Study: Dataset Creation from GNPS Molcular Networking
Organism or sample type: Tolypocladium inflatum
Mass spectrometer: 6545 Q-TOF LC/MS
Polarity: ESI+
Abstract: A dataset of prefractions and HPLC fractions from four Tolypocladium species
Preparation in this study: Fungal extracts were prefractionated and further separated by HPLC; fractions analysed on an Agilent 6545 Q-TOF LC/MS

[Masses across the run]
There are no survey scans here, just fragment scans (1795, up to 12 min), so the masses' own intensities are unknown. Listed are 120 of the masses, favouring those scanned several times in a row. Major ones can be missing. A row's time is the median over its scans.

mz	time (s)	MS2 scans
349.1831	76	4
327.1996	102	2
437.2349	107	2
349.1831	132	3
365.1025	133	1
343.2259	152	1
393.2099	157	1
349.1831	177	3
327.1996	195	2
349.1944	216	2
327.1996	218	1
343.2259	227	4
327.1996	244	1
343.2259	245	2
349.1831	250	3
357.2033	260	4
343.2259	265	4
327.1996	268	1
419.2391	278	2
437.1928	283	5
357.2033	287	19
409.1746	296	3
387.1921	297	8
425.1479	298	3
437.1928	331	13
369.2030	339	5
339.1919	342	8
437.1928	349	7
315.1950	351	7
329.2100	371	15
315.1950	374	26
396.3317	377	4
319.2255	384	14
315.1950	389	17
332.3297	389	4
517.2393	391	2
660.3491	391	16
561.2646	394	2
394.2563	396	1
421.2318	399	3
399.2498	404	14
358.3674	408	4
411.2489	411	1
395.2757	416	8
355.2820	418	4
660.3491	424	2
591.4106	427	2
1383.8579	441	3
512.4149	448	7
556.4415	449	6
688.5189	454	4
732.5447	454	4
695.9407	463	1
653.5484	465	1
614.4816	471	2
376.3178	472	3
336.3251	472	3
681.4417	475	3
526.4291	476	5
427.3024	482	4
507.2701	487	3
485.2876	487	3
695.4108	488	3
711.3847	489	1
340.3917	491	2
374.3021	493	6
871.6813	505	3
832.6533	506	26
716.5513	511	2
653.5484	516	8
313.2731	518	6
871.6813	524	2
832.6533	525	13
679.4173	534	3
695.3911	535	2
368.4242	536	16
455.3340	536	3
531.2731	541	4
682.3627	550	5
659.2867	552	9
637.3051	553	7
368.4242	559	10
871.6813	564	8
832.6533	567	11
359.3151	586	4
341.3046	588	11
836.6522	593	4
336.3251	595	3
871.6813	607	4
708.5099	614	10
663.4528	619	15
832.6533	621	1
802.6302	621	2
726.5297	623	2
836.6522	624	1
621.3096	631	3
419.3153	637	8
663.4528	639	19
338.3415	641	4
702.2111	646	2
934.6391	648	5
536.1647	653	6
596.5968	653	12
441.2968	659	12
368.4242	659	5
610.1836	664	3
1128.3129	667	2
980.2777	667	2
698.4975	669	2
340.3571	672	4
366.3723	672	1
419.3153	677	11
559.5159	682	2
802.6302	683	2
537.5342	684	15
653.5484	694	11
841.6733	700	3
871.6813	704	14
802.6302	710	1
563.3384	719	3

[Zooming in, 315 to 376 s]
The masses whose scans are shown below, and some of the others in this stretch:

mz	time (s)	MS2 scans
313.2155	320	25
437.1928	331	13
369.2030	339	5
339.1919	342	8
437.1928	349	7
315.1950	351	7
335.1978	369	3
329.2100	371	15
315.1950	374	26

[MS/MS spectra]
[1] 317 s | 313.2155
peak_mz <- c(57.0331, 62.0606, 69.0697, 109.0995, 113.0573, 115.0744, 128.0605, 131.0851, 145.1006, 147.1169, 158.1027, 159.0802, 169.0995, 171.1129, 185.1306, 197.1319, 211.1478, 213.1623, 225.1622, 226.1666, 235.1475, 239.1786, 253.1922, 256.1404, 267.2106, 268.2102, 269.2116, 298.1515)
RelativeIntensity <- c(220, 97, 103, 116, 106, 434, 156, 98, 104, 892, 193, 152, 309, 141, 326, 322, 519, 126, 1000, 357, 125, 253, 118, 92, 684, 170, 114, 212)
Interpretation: Ion formula C21H29O2+; adduct and structure open. Confidence 1.00. Class: Prenol lipids.
Annotated peaks:
- 267.2106: C20H27+
- 239.1786: C18H23+
- 235.1475: C18H19+
- 225.1622: C17H21+
- 213.1623: C16H21+
- 211.1478: C16H19+
- 197.1319: C15H17+
- 159.0802: C11H11O+
- 147.1169: C11H15+
- 145.1006: C11H13+
- 131.0851: C10H11+
- 115.0744: C6H11O2+
- 69.0697: C5H9+
- 57.0331: C3H5O+

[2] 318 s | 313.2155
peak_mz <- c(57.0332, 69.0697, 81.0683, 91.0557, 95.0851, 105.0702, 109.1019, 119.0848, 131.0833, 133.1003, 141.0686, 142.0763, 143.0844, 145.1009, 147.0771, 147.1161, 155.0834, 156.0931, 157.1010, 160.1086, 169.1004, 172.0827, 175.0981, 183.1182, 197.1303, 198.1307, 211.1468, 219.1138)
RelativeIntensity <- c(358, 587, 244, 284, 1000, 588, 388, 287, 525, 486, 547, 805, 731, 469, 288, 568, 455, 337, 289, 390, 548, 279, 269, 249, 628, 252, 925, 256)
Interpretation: Ion formula C21H29O2+; adduct and structure open. Confidence 0.99.
Annotated peaks:
- 211.1468: C16H19+
- 169.1004: C13H13+
- 157.1010: C12H13+
- 156.0931: C12H12+•
- 147.1161: C11H15+
- 145.1009: C11H13+
- 143.0844: C11H11+
- 133.1003: C10H13+
- 119.0848: C9H11+
- 109.1019: C8H13+
- 105.0702: C8H9+
- 95.0851: C7H11+
- 69.0697: C5H9+
- 57.0332: C3H5O+

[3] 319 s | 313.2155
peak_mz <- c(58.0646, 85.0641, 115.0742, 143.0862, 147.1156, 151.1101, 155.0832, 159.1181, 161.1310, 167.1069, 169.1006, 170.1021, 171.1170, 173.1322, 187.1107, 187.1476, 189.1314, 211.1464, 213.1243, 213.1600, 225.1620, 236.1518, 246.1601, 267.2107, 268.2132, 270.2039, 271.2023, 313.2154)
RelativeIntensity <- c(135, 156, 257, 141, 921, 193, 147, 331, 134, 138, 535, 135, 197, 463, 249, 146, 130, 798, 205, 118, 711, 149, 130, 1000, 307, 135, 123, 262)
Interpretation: Ion formula C21H29O2+; adduct and structure open. Confidence 1.00. Class: Prenol lipids.
Annotated peaks:
- 313.2154: precursor
- 267.2107: C20H27+
- 246.1601: C16H22O2+•
- 225.1620: C17H21+
- 187.1476: C14H19+
- 187.1107: C13H15O+
- 173.1322: C13H17+
- 171.1170: C13H15+
- 169.1006: C13H13+
- 167.1069: C10H15O2+
- 147.1156: C11H15+
- 143.0862: C11H11+
- 85.0641: C5H9O+

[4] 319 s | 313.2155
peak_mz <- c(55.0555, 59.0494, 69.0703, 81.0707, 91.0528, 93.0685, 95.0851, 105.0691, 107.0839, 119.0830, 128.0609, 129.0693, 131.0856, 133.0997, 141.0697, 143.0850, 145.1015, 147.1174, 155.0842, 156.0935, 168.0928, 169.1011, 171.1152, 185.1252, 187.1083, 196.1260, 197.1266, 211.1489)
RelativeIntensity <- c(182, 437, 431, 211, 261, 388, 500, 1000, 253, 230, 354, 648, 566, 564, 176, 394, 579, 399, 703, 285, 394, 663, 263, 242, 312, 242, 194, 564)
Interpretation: Ion formula C21H29O2+; adduct and structure open. Confidence 1.00.
Annotated peaks:
- 211.1489: C16H19+
- 169.1011: C13H13+
- 168.0928: C13H12+•
- 156.0935: C12H12+•
- 147.1174: C11H15+
- 145.1015: C11H13+
- 143.0850: C11H11+
- 141.0697: C11H9+
- 131.0856: C10H11+
- 129.0693: C10H9+
- 128.0609: C10H8+•
- 105.0691: C8H9+
- 95.0851: C7H11+
- 81.0707: C6H9+
- 69.0703: C5H9+
- 59.0494: C3H7O+

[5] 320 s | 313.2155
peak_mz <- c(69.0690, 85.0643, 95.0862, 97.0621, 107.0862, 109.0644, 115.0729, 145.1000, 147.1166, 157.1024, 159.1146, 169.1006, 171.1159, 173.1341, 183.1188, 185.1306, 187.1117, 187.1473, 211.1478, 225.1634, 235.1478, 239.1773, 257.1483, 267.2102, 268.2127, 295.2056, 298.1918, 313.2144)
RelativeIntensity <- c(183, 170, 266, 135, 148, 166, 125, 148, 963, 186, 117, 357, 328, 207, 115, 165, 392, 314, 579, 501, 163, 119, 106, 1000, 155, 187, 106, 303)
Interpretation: Ion formula C21H29O2+; adduct and structure open. Confidence 1.00. Class: Prenol lipids.
Annotated peaks:
- 313.2144: precursor
- 298.1918: C20H26O2+•
- 295.2056: C21H27O+
- 267.2102: C20H27+
- 235.1478: C18H19+
- 225.1634: C17H21+
- 211.1478: C16H19+
- 187.1473: C14H19+
- 187.1117: C13H15O+
- 171.1159: C13H15+
- 169.1006: C13H13+
- 147.1166: C11H15+
- 145.1000: C11H13+
- 109.0644: C7H9O+
- 107.0862: C8H11+
- 95.0862: C7H11+
- 85.0643: C5H9O+
- 69.0690: C5H9+

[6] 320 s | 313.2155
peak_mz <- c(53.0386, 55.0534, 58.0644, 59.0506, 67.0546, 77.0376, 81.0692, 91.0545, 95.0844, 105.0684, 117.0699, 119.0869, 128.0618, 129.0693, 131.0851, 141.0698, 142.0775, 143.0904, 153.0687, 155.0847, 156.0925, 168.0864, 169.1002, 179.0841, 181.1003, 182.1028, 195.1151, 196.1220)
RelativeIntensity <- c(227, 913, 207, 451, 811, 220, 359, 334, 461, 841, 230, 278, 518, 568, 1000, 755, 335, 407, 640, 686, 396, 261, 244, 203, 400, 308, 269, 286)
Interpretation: Ion formula C21H29O2+; adduct and structure open. Confidence 0.99.
Annotated peaks:
- 181.1003: C14H13+
- 169.1002: C13H13+
- 156.0925: C12H12+•
- 155.0847: C12H11+
- 153.0687: C12H9+
- 142.0775: C11H10+•
- 141.0698: C11H9+
- 131.0851: C10H11+
- 129.0693: C10H9+
- 128.0618: C10H8+•
- 117.0699: C9H9+
- 95.0844: C7H11+
- 91.0545: C7H7+
- 81.0692: C6H9+
- 77.0376: C6H5+
- 67.0546: C5H7+
- 55.0534: C4H7+
- 53.0386: C4H5+

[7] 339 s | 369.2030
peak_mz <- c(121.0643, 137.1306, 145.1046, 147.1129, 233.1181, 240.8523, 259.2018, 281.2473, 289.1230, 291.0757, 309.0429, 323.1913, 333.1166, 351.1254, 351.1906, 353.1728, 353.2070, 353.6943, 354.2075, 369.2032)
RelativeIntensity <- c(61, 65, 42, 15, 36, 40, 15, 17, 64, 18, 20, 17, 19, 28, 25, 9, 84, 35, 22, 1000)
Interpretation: Best ion formula, uncertain: C21H30NaO4+.

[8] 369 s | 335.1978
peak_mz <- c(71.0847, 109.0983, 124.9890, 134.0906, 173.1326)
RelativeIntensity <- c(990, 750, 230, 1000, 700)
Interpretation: Ion formula C21H28NaO2+; adduct and structure open. This ion alone may not settle the call. Confidence 0.97.
Annotated peaks:
- 173.1326: C13H17+
- 71.0847: C5H11+

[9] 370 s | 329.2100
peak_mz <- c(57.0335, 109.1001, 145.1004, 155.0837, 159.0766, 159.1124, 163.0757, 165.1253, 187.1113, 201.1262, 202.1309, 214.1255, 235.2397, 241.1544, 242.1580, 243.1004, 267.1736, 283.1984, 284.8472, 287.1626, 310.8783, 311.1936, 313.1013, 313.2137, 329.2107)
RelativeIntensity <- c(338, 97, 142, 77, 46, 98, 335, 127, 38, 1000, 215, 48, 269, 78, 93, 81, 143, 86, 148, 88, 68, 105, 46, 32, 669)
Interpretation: Likely formula C21H28O3 ([M+H]+, ion C21H29O3+). Confidence 0.80. Class: Prenol lipids.
Structure candidates for C21H28O3 [M+H]+, most likely first:
- Cc1c(C(C)C)ccc2c1C(=O)CC1C(C)(C(=O)O)CCCC21C, p=20%
- not listed, p=80%
Annotated peaks:
- 329.2107: precursor
- 287.1626: C18H23O3+
- 267.1736: C19H23O+
- 243.1004: C15H15O3+
- 201.1262: C14H17O+
- 163.0757: C10H11O2+
- 145.1004: C11H13+
- 109.1001: C8H13+
- 57.0335: C3H5O+

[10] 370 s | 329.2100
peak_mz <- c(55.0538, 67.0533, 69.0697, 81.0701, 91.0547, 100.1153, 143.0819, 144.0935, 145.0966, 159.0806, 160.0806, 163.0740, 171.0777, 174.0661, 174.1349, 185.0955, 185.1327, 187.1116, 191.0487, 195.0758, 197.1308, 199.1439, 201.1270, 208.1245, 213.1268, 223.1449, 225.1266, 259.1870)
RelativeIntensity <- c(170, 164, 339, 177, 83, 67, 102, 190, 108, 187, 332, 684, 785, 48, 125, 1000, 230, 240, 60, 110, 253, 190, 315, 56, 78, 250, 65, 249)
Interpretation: Likely formula C21H28O3 ([M+H]+, ion C21H29O3+).

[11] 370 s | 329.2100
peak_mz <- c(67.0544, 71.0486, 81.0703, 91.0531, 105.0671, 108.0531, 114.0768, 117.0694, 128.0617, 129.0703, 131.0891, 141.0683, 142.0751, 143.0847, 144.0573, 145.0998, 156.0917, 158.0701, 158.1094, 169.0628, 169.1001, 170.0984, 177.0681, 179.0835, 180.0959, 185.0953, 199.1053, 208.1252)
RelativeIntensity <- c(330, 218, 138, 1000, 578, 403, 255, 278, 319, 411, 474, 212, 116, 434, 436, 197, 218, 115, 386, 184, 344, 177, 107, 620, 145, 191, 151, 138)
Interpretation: Best ion formula, uncertain: C21H29O3+. Confidence 0.85.
Annotated peaks:
- 208.1252: C16H16+•
- 185.0953: C13H13O+
- 169.1001: C13H13+
- 158.1094: C12H14+•
- 144.0573: C10H8O+•
- 143.0847: C11H11+
- 129.0703: C10H9+
- 128.0617: C10H8+•
- 117.0694: C9H9+
- 91.0531: C7H7+
- 81.0703: C6H9+
- 71.0486: C4H7O+
- 67.0544: C5H7+

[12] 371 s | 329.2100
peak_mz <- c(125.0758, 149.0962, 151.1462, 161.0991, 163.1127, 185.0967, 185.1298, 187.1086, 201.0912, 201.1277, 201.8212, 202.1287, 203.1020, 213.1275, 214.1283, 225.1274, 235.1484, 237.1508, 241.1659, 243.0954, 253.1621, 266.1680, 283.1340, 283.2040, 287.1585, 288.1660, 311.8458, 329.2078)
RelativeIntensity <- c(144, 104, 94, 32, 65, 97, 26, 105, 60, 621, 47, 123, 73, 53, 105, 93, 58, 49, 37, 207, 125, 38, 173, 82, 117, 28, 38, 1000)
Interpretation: Losses from the precursor: CH2O2 to 283.2040. Fragments with one fitting formula: 149.0962 C10H13O+.

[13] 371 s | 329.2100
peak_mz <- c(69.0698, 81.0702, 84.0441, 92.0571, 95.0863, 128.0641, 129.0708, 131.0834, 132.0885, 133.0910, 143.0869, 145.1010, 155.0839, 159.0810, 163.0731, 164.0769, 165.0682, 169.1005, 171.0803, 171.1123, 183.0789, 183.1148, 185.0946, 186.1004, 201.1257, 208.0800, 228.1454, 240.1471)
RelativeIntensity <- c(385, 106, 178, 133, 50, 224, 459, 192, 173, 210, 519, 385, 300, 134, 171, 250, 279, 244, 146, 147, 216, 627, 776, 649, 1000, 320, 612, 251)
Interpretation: Best ion formula, uncertain: C21H29O3+. Much of the strong signal is not assigned to this ion.

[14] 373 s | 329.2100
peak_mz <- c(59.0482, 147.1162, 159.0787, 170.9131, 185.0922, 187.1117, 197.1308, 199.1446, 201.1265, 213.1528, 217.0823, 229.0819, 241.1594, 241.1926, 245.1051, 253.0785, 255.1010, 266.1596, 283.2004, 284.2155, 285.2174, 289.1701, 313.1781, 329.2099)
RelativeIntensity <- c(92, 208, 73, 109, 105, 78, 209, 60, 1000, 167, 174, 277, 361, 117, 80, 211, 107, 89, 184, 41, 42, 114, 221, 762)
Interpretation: Likely formula C21H28O3 ([M+H]+, ion C21H29O3+). Confidence 0.74. Class: Prenol lipids.
Structure candidates for C21H28O3 [M+H]+, most likely first:
- Cc1c(C(C)C)ccc2c1C(=O)CC1C(C)(C(=O)O)CCCC21C, p=18%
- CCC1(C(=O)O)CCCC2(C)c3ccc(C(C)C)cc3C(=O)CC12, p=11%
- not listed, p=71%
Annotated peaks:
- 329.2099: precursor
- 313.1781: C20H25O3+
- 241.1594: C17H21O+
- 201.1265: C14H17O+
- 187.1117: C13H15O+
- 147.1162: C11H15+
- 59.0482: C3H7O+

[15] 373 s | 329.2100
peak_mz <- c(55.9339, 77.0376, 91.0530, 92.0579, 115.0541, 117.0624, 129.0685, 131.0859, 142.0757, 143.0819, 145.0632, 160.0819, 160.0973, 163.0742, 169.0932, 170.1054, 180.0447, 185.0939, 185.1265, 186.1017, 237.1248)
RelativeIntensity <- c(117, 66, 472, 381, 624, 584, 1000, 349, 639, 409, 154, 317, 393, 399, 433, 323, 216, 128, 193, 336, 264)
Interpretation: Best ion formula, uncertain: C21H29O3+. Much of the strong signal is not assigned to this ion.

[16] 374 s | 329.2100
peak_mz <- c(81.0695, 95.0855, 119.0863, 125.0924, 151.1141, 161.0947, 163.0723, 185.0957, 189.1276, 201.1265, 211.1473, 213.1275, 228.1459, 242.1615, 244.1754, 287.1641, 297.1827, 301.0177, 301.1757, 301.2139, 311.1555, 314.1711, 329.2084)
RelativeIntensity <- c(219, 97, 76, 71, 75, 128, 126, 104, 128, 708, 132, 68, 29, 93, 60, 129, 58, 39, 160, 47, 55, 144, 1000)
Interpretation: Best ion formula, uncertain: C21H29O3+. Confidence 0.73.
Structure candidates for C21H28O3 [M+H]+, most likely first:
- Cc1c(C(C)C)ccc2c1C(=O)CC1C(C)(C(=O)O)CCCC21C, p=14%
- COC(=O)C1=CCC(C(C)=CCC=C(C)C)C1C1C(=O)C=CC1C, p=6%
- CC(C)=CCCC12CCC3C(C)(C)C4CC(=O)C=C(O1)C34C(=O)C2, p=3%
- not listed, p=77%
Annotated peaks:
- 329.2084: precursor
- 301.2139: C20H29O2+
- 297.1827: C20H25O2+
- 287.1641: C18H23O3+
- 213.1275: C15H17O+
- 211.1473: C16H19+
- 201.1265: C14H17O+
- 189.1276: C13H17O+
- 185.0957: C13H13O+
- 119.0863: C9H11+
- 95.0855: C7H11+
- 81.0695: C6H9+

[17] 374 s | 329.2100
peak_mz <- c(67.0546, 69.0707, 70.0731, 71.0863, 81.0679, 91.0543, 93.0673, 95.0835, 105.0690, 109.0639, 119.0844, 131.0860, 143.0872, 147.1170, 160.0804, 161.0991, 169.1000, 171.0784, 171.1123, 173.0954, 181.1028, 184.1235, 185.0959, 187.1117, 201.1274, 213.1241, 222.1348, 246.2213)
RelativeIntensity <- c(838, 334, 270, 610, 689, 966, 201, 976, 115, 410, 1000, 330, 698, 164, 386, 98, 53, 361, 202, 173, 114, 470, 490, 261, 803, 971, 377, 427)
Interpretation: Best ion formula, uncertain: C21H29O3+. Confidence 0.90.
Annotated peaks:
- 201.1274: C14H17O+
- 187.1117: C13H15O+
- 185.0959: C13H13O+
- 184.1235: C14H16+•
- 173.0954: C12H13O+
- 169.1000: C13H13+
- 147.1170: C11H15+
- 131.0860: C10H11+
- 119.0844: C9H11+
- 109.0639: C7H9O+
- 105.0690: C8H9+
- 91.0543: C7H7+
- 71.0863: C5H11+
- 69.0707: C5H9+
- 67.0546: C5H7+

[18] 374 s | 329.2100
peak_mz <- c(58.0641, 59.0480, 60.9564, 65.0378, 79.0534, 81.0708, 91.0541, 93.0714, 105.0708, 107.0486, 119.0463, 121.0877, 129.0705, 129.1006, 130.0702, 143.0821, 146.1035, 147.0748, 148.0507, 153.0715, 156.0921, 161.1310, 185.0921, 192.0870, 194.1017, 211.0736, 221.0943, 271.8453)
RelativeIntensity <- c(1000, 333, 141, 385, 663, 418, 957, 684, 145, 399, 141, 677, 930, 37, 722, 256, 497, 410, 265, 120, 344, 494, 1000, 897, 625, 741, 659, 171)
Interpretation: Best ion formula, uncertain: C21H29O3+. Much of the strong signal is not assigned to this ion.

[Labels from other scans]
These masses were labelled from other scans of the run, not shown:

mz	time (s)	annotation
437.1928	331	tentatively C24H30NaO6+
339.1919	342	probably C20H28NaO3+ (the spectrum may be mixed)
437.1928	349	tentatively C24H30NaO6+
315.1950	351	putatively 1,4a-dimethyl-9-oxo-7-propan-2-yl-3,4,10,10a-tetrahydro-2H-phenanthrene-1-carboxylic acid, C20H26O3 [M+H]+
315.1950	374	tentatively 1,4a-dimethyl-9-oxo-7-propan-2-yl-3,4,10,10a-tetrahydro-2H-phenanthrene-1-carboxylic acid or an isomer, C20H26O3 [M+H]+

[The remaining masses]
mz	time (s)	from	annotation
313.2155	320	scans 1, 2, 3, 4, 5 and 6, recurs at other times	C21H29O2+ (perhaps background, or a peak's tail)
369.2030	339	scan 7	tentatively C21H30NaO4+
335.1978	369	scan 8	probably C21H28NaO2+
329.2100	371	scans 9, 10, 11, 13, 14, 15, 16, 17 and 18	probably C21H28O3 [M+H]+